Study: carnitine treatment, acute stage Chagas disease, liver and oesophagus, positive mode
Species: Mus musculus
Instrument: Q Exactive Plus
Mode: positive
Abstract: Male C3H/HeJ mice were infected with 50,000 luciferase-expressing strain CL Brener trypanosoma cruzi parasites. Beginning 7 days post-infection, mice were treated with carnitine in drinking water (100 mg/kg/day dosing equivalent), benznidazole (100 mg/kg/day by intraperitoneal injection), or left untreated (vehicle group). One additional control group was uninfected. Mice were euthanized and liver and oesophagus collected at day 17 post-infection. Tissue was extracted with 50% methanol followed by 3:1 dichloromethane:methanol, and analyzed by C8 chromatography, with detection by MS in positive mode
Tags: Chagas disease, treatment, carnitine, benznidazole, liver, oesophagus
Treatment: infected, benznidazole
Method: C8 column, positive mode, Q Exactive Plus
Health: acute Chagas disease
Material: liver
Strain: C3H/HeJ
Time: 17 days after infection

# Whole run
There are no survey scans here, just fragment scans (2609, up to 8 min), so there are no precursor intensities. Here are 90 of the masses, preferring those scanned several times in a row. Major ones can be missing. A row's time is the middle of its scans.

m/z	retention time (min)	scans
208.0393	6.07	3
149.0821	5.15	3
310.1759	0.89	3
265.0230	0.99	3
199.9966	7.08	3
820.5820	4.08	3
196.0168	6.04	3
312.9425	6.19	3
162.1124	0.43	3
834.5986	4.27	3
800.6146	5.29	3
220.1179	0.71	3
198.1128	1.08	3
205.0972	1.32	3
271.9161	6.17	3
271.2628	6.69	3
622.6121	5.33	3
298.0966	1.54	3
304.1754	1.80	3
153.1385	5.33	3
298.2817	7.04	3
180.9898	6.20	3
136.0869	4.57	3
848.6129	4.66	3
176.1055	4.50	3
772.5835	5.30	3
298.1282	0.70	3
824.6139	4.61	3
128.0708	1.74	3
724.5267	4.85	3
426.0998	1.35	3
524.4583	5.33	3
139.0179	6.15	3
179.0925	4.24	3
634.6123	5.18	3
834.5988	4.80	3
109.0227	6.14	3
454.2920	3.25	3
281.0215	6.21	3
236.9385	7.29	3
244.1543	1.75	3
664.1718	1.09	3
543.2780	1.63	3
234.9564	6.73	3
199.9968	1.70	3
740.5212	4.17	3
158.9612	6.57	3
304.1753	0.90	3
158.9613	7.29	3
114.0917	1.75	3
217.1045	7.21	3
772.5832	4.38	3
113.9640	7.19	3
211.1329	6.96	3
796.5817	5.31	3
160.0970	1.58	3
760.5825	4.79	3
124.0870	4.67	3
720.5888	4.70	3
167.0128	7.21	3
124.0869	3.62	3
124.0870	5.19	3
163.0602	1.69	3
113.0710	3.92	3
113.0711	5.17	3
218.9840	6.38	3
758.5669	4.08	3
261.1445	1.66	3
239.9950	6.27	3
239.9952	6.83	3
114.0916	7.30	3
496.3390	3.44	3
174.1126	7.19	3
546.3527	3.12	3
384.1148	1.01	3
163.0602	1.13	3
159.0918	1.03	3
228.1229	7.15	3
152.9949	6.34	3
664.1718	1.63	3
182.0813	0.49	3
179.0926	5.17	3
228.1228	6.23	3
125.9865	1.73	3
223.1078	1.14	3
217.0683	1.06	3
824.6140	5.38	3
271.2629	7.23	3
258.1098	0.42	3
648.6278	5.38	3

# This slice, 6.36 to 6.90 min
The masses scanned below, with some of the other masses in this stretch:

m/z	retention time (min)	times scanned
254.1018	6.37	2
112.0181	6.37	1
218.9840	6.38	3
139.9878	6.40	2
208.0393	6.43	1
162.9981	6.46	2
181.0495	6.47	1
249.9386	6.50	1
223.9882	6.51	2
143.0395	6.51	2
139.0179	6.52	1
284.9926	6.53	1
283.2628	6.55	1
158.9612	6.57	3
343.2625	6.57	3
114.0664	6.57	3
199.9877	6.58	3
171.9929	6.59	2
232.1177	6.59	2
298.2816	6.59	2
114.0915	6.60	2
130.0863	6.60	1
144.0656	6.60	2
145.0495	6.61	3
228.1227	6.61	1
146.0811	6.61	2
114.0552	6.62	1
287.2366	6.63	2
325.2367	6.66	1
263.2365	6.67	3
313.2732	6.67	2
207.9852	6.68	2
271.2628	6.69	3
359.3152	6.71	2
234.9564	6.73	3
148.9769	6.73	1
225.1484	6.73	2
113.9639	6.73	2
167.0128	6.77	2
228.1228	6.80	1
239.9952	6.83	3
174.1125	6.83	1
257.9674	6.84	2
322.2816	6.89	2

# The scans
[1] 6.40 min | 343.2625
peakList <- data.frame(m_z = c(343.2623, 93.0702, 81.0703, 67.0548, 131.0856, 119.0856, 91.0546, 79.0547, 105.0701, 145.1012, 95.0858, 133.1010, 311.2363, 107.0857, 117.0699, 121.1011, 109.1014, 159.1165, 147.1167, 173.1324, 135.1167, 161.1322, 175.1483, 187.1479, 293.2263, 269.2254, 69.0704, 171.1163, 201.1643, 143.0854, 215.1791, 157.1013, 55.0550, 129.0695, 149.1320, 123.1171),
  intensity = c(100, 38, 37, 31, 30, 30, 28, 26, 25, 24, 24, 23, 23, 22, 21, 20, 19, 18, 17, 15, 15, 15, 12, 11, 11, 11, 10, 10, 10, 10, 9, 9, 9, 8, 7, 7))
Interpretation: The ion is C23H35O2+.
Assigned peaks: 343.2623 C23H35O2+ (precursor); 311.2363 C22H31O+ (CH4O lost); 293.2263 C22H29+; 215.1791 C16H23+ (C7H12O2 lost); 201.1643 C15H21+ (C8H14O2 lost); 187.1479 C14H19+ (C9H16O2 lost); 175.1483 C13H19+ (C10H16O2 lost); 173.1324 C13H17+ (C10H18O2 lost); 171.1163 C13H15+ (C10H20O2 lost); 161.1322 C12H17+ (C11H18O2 lost); 159.1165 C12H15+ (C11H20O2 lost); 157.1013 C12H13+ (C11H22O2 lost); 149.1320 C11H17+ (C12H18O2 lost); 147.1167 C11H15+ (C12H20O2 lost); 145.1012 C11H13+ (C12H22O2 lost); 143.0854 C11H11+; 135.1167 C10H15+; 133.1010 C10H13+; 131.0856 C10H11+; 129.0695 C10H9+; 123.1171 C9H15+; 121.1011 C9H13+; 119.0856 C9H11+; 117.0699 C9H9+; 109.1014 C8H13+; 107.0857 C8H11+; 105.0701 C8H9+; 95.0858 C7H11+; 93.0702 C7H9+; 91.0546 C7H7+; 81.0703 C6H9+; 79.0547 C6H7+; 69.0704 C5H9+; 67.0548 C5H7+; 55.0550 C4H7+

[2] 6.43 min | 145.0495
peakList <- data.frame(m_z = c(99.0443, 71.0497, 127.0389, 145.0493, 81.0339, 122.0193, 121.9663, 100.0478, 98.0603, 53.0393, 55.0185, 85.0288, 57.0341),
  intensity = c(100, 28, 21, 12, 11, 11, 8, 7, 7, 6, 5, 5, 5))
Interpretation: The ion is C6H9O4+.
Assigned peaks: 145.0493 C6H9O4+ (precursor); 127.0389 C6H7O3+ (H2O lost); 99.0443 C5H7O2+ (CH2O2 lost); 85.0288 C4H5O2+ (C2H4O2 lost); 81.0339 C5H5O+ (CH2O2 + H2O lost); 71.0497 C4H7O+ (C2H2O3 lost); 57.0341 C3H5O+ (C3H4O3 lost); 55.0185 C3H3O+ (C3H6O3 lost); 53.0393 C4H5+ (C2H4O4 lost)

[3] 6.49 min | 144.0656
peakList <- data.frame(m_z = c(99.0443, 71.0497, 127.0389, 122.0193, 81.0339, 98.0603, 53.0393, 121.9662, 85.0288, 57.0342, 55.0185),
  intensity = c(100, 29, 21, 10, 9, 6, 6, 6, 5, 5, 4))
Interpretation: The ion is C6H10NO3+.
Assigned peaks: 127.0389 C6H7O3+ (NH3 lost); 99.0443 C5H7O2+ (CH3NO lost); 85.0288 C4H5O2+ (C2H5NO lost); 81.0339 C5H5O+ (CH5NO2 lost); 71.0497 C4H7O+ (C2H3NO2 lost); 57.0342 C3H5O+ (C3H5NO2 lost); 55.0185 C3H3O+ (C3H7NO2 lost); 53.0393 C4H5+ (C2H5NO3 lost)
Structure candidates for C6H6O3 [M+NH4]+, most likely first: 0.08 3-hydroxy-5-methylfuran-2-carbaldehyde, Cc1cc(O)c(C=O)o1; 0.07 2-methyl-5-methylenefuran-3,4-dione, C=C1OC(C)C(=O)C1=O; 0.85 none of these

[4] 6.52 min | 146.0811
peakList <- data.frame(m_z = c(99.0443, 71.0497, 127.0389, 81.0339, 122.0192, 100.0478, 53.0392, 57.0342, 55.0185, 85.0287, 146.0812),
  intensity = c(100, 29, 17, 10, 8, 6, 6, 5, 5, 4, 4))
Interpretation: The ion is C6H12NO3+.
Assigned peaks: 146.0812 C6H12NO3+ (precursor); 99.0443 C5H7O2+ (CH5NO lost); 85.0287 C4H5O2+ (C2H7NO lost); 81.0339 C5H5O+; 71.0497 C4H7O+ (C2H5NO2 lost); 57.0342 C3H5O+ (C3H7NO2 lost); 55.0185 C3H3O+ (C3H9NO2 lost); 53.0392 C4H5+ (C2H7NO3 lost)

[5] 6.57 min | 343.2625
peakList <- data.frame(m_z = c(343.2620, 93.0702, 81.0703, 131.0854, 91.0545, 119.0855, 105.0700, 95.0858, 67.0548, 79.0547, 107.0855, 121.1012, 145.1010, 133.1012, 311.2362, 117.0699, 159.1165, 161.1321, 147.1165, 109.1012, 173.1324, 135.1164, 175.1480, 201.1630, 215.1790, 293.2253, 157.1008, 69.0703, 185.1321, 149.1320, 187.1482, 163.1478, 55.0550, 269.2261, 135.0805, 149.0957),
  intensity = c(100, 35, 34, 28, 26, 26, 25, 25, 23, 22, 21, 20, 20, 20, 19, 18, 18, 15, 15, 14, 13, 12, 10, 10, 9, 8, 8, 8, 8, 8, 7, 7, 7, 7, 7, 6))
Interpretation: The ion is C23H35O2+.
Assigned peaks: 343.2620 C23H35O2+ (precursor); 311.2362 C22H31O+ (CH4O lost); 269.2261 C20H29+ (C3H6O2 lost); 215.1790 C16H23+ (C7H12O2 lost); 187.1482 C14H19+ (C9H16O2 lost); 185.1321 C14H17+ (C9H18O2 lost); 175.1480 C13H19+ (C10H16O2 lost); 173.1324 C13H17+ (C10H18O2 lost); 163.1478 C12H19+ (C11H16O2 lost); 161.1321 C12H17+ (C11H18O2 lost); 159.1165 C12H15+ (C11H20O2 lost); 157.1008 C12H13+ (C11H22O2 lost); 149.1320 C11H17+ (C12H18O2 lost); 149.0957 C10H13O+ (C13H22O lost); 147.1165 C11H15+ (C12H20O2 lost); 145.1010 C11H13+ (C12H22O2 lost); 135.1164 C10H15+; 135.0805 C9H11O+; 133.1012 C10H13+; 131.0854 C10H11+; 121.1012 C9H13+; 119.0855 C9H11+; 117.0699 C9H9+; 109.1012 C8H13+; 107.0855 C8H11+; 105.0700 C8H9+; 95.0858 C7H11+; 93.0702 C7H9+; 91.0545 C7H7+; 81.0703 C6H9+; 79.0547 C6H7+; 69.0703 C5H9+; 67.0548 C5H7+; 55.0550 C4H7+

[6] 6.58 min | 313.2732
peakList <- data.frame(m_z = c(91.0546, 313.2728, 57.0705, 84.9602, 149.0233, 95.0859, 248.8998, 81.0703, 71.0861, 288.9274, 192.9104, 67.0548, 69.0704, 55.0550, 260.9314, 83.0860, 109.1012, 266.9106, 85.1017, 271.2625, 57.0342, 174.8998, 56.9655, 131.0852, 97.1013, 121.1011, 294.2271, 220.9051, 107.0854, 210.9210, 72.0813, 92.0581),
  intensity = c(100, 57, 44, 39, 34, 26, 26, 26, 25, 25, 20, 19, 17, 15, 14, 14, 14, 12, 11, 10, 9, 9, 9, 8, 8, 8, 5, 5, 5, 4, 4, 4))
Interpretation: The ion is C19H37O3+.
Assigned peaks: 313.2728 C19H37O3+ (precursor); 271.2625 C17H35O2+ (C2H2O lost); 131.0852 C10H11+; 121.1011 C9H13+; 109.1012 C8H13+; 107.0854 C8H11+; 97.1013 C7H13+; 95.0859 C7H11+; 91.0546 C7H7+; 85.1017 C6H13+; 83.0860 C6H11+; 81.0703 C6H9+; 71.0861 C5H11+; 69.0704 C5H9+; 67.0548 C5H7+; 57.0705 C4H9+; 57.0342 C3H5O+; 55.0550 C4H7+

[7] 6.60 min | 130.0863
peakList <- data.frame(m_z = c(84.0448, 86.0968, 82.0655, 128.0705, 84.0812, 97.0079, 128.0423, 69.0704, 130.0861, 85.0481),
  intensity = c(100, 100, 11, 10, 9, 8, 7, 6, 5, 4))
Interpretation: The ion is C6H12NO2+.
Assigned peaks: 130.0861 C6H12NO2+ (precursor); 86.0968 C5H12N+ (CO2 lost); 84.0812 C5H10N+ (CH2O2 lost); 84.0448 C4H6NO+ (C2H6O lost); 82.0655 C5H8N+ (CH4O2 lost); 69.0704 C5H9+ (CH3NO2 lost)

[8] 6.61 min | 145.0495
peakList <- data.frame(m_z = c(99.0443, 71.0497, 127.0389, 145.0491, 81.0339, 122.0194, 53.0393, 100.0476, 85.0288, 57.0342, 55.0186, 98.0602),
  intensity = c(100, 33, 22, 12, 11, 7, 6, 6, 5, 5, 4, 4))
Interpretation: The ion is C6H9O4+.
Assigned peaks: 145.0491 C6H9O4+ (precursor); 127.0389 C6H7O3+ (H2O lost); 99.0443 C5H7O2+ (CH2O2 lost); 85.0288 C4H5O2+ (C2H4O2 lost); 81.0339 C5H5O+ (CH2O2 + H2O lost); 71.0497 C4H7O+ (C2H2O3 lost); 57.0342 C3H5O+ (C3H4O3 lost); 55.0186 C3H3O+ (C3H6O3 lost); 53.0393 C4H5+ (C2H4O4 lost)

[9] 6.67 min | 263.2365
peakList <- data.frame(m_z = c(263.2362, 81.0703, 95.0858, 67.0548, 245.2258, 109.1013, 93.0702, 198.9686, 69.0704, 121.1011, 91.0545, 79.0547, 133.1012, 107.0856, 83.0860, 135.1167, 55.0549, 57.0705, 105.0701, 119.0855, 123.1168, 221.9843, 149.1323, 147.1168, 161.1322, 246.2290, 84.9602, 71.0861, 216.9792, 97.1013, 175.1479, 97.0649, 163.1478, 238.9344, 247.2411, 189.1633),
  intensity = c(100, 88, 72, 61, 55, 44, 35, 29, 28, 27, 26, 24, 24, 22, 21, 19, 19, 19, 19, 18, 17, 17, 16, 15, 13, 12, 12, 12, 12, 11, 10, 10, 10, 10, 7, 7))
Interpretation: The ion is C18H31O+. Likely class: Fatty Acyls.
Assigned peaks: 263.2362 C18H31O+ (precursor); 245.2258 C18H29+ (H2O lost); 189.1633 C14H21+ (C4H10O lost); 175.1479 C13H19+ (C5H12O lost); 163.1478 C12H19+ (C6H12O lost); 161.1322 C12H17+ (C6H14O lost); 149.1323 C11H17+ (C7H14O lost); 147.1168 C11H15+ (C7H16O lost); 135.1167 C10H15+ (C8H16O lost); 133.1012 C10H13+ (C8H18O lost); 123.1168 C9H15+ (C9H16O lost); 121.1011 C9H13+ (C9H18O lost); 119.0855 C9H11+ (C9H20O lost); 109.1013 C8H13+ (C10H18O lost); 107.0856 C8H11+ (C10H20O lost); 105.0701 C8H9+ (C10H22O lost); 97.1013 C7H13+ (C11H18O lost); 97.0649 C6H9O+ (C12H22 lost); 95.0858 C7H11+ (C11H20O lost); 93.0702 C7H9+ (C11H22O lost); 91.0545 C7H7+ (C11H24O lost); 83.0860 C6H11+ (C12H20O lost); 81.0703 C6H9+ (C12H22O lost); 79.0547 C6H7+ (C12H24O lost); 71.0861 C5H11+ (C13H20O lost); 69.0704 C5H9+ (C13H22O lost); 67.0548 C5H7+ (C13H24O lost); 57.0705 C4H9+; 55.0549 C4H7+

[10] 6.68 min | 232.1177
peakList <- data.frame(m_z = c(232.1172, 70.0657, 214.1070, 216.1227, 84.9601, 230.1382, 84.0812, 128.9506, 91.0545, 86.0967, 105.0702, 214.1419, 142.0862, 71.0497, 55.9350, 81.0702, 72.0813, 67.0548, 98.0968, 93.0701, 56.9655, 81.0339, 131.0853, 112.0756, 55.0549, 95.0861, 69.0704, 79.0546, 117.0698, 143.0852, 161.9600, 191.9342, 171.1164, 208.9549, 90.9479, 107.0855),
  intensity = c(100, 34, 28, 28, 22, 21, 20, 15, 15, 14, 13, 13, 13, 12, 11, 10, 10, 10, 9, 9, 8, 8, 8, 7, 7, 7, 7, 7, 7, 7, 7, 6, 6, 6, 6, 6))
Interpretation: Tentative composition C10H18NO5+. This ion alone may not settle the call.
Assigned peaks: 232.1172 C10H18NO5+ (precursor); 214.1070 C10H16NO4+ (H2O lost); 142.0862 C7H12NO2+ (C3H6O3 lost); 117.0698 C9H9+; 112.0756 C6H10NO+ (C4H8O4 lost); 107.0855 C8H11+ (C2H7NO5 lost); 105.0702 C8H9+; 98.0968 C6H12N+ (C4H6O5 lost); 95.0861 C7H11+ (C3H7NO5 lost); 93.0701 C7H9+ (C3H9NO5 lost); 91.0545 C7H7+; 86.0967 C5H12N+ (C5H6O5 lost); 84.0812 C5H10N+ (C5H8O5 lost); 81.0702 C6H9+ (C4H9NO5 lost); 81.0339 C5H5O+ (C5H13NO4 lost); 79.0546 C6H7+ (C4H11NO5 lost); 72.0813 C4H10N+ (C6H8O5 lost); 71.0497 C4H7O+ (C6H11NO4 lost); 70.0657 C4H8N+ (C6H10O5 lost); 69.0704 C5H9+ (C5H9NO5 lost); 67.0548 C5H7+ (C5H11NO5 lost); 55.0549 C4H7+ (C6H11NO5 lost)

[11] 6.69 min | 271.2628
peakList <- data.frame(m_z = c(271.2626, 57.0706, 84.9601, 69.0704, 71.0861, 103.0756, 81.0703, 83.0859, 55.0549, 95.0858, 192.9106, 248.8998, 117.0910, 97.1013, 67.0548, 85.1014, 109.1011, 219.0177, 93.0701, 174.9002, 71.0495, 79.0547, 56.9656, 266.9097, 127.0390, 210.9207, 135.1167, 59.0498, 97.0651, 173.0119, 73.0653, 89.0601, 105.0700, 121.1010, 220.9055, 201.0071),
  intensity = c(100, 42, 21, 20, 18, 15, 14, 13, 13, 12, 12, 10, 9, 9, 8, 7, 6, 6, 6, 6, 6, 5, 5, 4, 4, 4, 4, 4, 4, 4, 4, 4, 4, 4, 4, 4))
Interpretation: Ion C17H35O2+, likely [M+H]+ of C17H34O2; structure open.
Assigned peaks: 271.2626 C17H35O2+ (precursor); 135.1167 C10H15+; 121.1010 C9H13+; 117.0910 C6H13O2+ (C11H22 lost); 109.1011 C8H13+; 103.0756 C5H11O2+ (C12H24 lost); 97.1013 C7H13+ (C10H22O2 lost); 97.0651 C6H9O+; 95.0858 C7H11+; 93.0701 C7H9+; 85.1014 C6H13+ (C11H22O2 lost); 83.0859 C6H11+ (C11H24O2 lost); 81.0703 C6H9+; 79.0547 C6H7+; 73.0653 C4H9O+ (C13H26O lost); 71.0861 C5H11+; 71.0495 C4H7O+; 69.0704 C5H9+; 67.0548 C5H7+; 59.0498 C3H7O+; 57.0706 C4H9+; 55.0549 C4H7+

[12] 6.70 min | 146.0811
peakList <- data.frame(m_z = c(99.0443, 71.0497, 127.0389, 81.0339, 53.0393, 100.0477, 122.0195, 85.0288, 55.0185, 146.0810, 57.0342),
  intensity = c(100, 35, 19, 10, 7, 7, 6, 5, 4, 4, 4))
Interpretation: The ion is C6H12NO3+.
Assigned peaks: 146.0810 C6H12NO3+ (precursor); 99.0443 C5H7O2+ (CH5NO lost); 85.0288 C4H5O2+ (C2H7NO lost); 81.0339 C5H5O+; 71.0497 C4H7O+ (C2H5NO2 lost); 57.0342 C3H5O+ (C3H7NO2 lost); 55.0185 C3H3O+ (C3H9NO2 lost); 53.0393 C4H5+ (C2H7NO3 lost)

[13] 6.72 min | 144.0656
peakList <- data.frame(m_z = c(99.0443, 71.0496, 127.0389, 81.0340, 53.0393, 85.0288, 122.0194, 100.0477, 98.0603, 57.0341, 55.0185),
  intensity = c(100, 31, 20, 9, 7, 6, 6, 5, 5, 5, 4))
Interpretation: The ion is C6H10NO3+.
Assigned peaks: 127.0389 C6H7O3+ (NH3 lost); 99.0443 C5H7O2+ (CH3NO lost); 85.0288 C4H5O2+ (C2H5NO lost); 81.0340 C5H5O+ (CH5NO2 lost); 71.0496 C4H7O+ (C2H3NO2 lost); 57.0341 C3H5O+ (C3H5NO2 lost); 55.0185 C3H3O+ (C3H7NO2 lost); 53.0393 C4H5+ (C2H5NO3 lost)
Structure candidates for C6H6O3 [M+NH4]+, most likely first: 0.08 3-hydroxy-5-methylfuran-2-carbaldehyde, Cc1cc(O)c(C=O)o1; 0.07 2-methyl-5-methylenefuran-3,4-dione, C=C1OC(C)C(=O)C1=O; 0.85 none of these

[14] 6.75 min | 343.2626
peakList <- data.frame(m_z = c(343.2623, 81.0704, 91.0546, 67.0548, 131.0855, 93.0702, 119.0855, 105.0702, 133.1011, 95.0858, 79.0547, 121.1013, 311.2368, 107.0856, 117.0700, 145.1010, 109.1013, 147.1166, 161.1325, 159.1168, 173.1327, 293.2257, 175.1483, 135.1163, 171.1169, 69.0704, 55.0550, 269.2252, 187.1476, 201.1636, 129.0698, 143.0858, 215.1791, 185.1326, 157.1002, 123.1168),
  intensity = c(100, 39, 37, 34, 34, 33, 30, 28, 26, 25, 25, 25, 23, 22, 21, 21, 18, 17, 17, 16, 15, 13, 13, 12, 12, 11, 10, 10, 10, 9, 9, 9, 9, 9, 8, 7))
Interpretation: The ion is C23H35O2+. Likely class: Fatty Acyls.
Assigned peaks: 343.2623 C23H35O2+ (precursor); 311.2368 C22H31O+ (CH4O lost); 293.2257 C22H29+; 215.1791 C16H23+ (C7H12O2 lost); 201.1636 C15H21+ (C8H14O2 lost); 187.1476 C14H19+ (C9H16O2 lost); 185.1326 C14H17+ (C9H18O2 lost); 175.1483 C13H19+ (C10H16O2 lost); 173.1327 C13H17+ (C10H18O2 lost); 171.1169 C13H15+ (C10H20O2 lost); 161.1325 C12H17+ (C11H18O2 lost); 159.1168 C12H15+ (C11H20O2 lost); 147.1166 C11H15+ (C12H20O2 lost); 145.1010 C11H13+ (C12H22O2 lost); 143.0858 C11H11+; 135.1163 C10H15+; 133.1011 C10H13+; 131.0855 C10H11+; 129.0698 C10H9+; 123.1168 C9H15+; 121.1013 C9H13+; 119.0855 C9H11+; 117.0700 C9H9+; 109.1013 C8H13+; 107.0856 C8H11+; 105.0702 C8H9+; 95.0858 C7H11+; 93.0702 C7H9+; 91.0546 C7H7+; 81.0704 C6H9+; 79.0547 C6H7+; 69.0704 C5H9+; 67.0548 C5H7+; 55.0550 C4H7+

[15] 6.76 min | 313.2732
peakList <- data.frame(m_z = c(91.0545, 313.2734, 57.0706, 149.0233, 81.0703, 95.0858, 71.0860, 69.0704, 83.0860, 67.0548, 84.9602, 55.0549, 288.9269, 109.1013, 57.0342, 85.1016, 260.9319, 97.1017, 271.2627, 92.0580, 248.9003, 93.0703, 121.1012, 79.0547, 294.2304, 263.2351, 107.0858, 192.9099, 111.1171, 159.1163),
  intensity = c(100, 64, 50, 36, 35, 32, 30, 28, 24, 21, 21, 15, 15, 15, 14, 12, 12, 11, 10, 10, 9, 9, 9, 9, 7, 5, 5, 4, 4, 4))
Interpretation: The ion is C19H37O3+.
Assigned peaks: 313.2734 C19H37O3+ (precursor); 271.2627 C17H35O2+ (C2H2O lost); 159.1163 C12H15+; 121.1012 C9H13+; 111.1171 C8H15+; 109.1013 C8H13+; 107.0858 C8H11+; 97.1017 C7H13+; 95.0858 C7H11+; 93.0703 C7H9+; 91.0545 C7H7+; 85.1016 C6H13+; 83.0860 C6H11+; 81.0703 C6H9+; 79.0547 C6H7+; 71.0860 C5H11+; 69.0704 C5H9+; 67.0548 C5H7+; 57.0706 C4H9+; 57.0342 C3H5O+; 55.0549 C4H7+

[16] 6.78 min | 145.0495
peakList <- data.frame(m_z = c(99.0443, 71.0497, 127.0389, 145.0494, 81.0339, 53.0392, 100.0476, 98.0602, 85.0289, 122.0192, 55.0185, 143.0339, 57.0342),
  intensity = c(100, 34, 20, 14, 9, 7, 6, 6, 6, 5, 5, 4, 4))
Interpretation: The ion is C6H9O4+.
Assigned peaks: 145.0494 C6H9O4+ (precursor); 127.0389 C6H7O3+ (H2O lost); 99.0443 C5H7O2+ (CH2O2 lost); 85.0289 C4H5O2+ (C2H4O2 lost); 81.0339 C5H5O+ (CH2O2 + H2O lost); 71.0497 C4H7O+ (C2H2O3 lost); 57.0342 C3H5O+ (C3H4O3 lost); 55.0185 C3H3O+ (C3H6O3 lost); 53.0392 C4H5+ (C2H4O4 lost)

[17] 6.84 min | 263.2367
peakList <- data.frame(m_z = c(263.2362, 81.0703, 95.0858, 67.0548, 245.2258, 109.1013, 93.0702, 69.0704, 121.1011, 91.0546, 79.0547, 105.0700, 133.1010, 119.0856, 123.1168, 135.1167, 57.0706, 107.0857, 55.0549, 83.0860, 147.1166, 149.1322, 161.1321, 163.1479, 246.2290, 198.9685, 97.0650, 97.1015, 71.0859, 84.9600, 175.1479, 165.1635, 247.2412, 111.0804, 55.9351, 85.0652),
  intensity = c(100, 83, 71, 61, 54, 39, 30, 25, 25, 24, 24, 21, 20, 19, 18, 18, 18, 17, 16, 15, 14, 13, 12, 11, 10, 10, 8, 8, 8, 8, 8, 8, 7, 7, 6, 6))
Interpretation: The ion is C18H31O+. Likely class: Fatty Acyls.
Assigned peaks: 263.2362 C18H31O+ (precursor); 245.2258 C18H29+ (H2O lost); 175.1479 C13H19+ (C5H12O lost); 165.1635 C12H21+ (C6H10O lost); 163.1479 C12H19+ (C6H12O lost); 161.1321 C12H17+ (C6H14O lost); 149.1322 C11H17+ (C7H14O lost); 147.1166 C11H15+ (C7H16O lost); 135.1167 C10H15+ (C8H16O lost); 133.1010 C10H13+ (C8H18O lost); 123.1168 C9H15+ (C9H16O lost); 121.1011 C9H13+ (C9H18O lost); 119.0856 C9H11+ (C9H20O lost); 111.0804 C7H11O+ (C11H20 lost); 109.1013 C8H13+ (C10H18O lost); 107.0857 C8H11+ (C10H20O lost); 105.0700 C8H9+ (C10H22O lost); 97.1015 C7H13+ (C11H18O lost); 97.0650 C6H9O+ (C12H22 lost); 95.0858 C7H11+ (C11H20O lost); 93.0702 C7H9+ (C11H22O lost); 91.0546 C7H7+ (C11H24O lost); 85.0652 C5H9O+ (C13H22 lost); 83.0860 C6H11+ (C12H20O lost); 81.0703 C6H9+ (C12H22O lost); 79.0547 C6H7+ (C12H24O lost); 71.0859 C5H11+ (C13H20O lost); 69.0704 C5H9+ (C13H22O lost); 67.0548 C5H7+ (C13H24O lost); 57.0706 C4H9+; 55.0549 C4H7+

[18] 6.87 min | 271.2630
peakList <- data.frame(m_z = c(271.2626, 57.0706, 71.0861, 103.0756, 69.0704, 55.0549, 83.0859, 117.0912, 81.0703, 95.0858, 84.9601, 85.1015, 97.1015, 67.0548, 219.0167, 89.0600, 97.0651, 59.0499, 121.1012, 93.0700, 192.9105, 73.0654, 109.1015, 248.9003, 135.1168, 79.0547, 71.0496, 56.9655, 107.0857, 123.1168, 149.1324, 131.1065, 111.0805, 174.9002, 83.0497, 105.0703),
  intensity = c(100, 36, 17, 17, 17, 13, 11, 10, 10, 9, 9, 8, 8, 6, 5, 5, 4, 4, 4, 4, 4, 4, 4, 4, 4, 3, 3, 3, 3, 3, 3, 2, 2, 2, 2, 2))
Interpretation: Ion C17H35O2+, likely [M+H]+ of C17H34O2; structure open. Likely class: Fatty Acyls.
Assigned peaks: 271.2626 C17H35O2+ (precursor); 149.1324 C11H17+; 135.1168 C10H15+; 131.1065 C7H15O2+ (C10H20 lost); 123.1168 C9H15+; 121.1012 C9H13+; 117.0912 C6H13O2+ (C11H22 lost); 111.0805 C7H11O+; 109.1015 C8H13+; 107.0857 C8H11+; 103.0756 C5H11O2+ (C12H24 lost); 97.1015 C7H13+ (C10H22O2 lost); 97.0651 C6H9O+; 95.0858 C7H11+; 93.0700 C7H9+; 85.1015 C6H13+ (C11H22O2 lost); 83.0859 C6H11+ (C11H24O2 lost); 83.0497 C5H7O+; 81.0703 C6H9+; 79.0547 C6H7+; 73.0654 C4H9O+ (C13H26O lost); 71.0861 C5H11+; 71.0496 C4H7O+; 69.0704 C5H9+; 67.0548 C5H7+; 59.0499 C3H7O+; 57.0706 C4H9+; 55.0549 C4H7+
Structure candidates for C17H34O2 [M+H]+, most likely first: 0.19 Methyl hexadecanoate, CCCCCCCCCCCCCCCC(=O)OC; 0.81 none of these

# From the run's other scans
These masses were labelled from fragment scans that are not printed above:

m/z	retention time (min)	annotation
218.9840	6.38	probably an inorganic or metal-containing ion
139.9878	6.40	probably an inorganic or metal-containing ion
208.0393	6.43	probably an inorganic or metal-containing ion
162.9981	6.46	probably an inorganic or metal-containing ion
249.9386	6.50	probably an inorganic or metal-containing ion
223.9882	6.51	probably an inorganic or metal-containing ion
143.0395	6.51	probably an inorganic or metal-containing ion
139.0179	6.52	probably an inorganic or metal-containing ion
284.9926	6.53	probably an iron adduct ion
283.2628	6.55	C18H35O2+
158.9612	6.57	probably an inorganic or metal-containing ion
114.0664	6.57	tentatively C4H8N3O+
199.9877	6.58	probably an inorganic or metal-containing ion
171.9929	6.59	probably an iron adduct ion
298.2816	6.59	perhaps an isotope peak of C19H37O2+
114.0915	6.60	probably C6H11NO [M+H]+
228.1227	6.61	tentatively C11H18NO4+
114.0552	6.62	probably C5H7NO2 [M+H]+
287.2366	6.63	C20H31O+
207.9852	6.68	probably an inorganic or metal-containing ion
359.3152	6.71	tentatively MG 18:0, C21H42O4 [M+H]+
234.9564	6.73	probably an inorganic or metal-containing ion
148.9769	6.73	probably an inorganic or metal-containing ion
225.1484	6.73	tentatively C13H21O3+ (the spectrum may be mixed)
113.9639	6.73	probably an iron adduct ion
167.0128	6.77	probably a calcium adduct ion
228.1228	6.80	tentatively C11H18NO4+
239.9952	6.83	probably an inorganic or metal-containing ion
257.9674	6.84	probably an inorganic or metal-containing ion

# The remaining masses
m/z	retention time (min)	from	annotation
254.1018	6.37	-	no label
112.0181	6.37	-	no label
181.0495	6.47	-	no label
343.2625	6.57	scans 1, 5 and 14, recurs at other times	C23H35O2+ (perhaps background, or a peak's tail)
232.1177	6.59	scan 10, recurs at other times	tentatively C10H18NO5+ (perhaps background, or a peak's tail)
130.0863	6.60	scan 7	C6H12NO2+
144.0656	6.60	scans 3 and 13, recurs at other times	C6H10NO3+ (perhaps background, or a peak's tail)
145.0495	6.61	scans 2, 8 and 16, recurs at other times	C6H9O4+ (perhaps background, or a peak's tail)
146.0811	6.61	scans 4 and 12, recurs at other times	C6H12NO3+ (perhaps background, or a peak's tail)
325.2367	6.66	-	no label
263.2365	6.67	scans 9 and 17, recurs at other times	C18H31O+ (perhaps background, or a peak's tail)
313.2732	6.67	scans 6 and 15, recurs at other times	C19H37O3+ (perhaps background, or a peak's tail)
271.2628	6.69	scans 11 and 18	probably C17H34O2 [M+H]+
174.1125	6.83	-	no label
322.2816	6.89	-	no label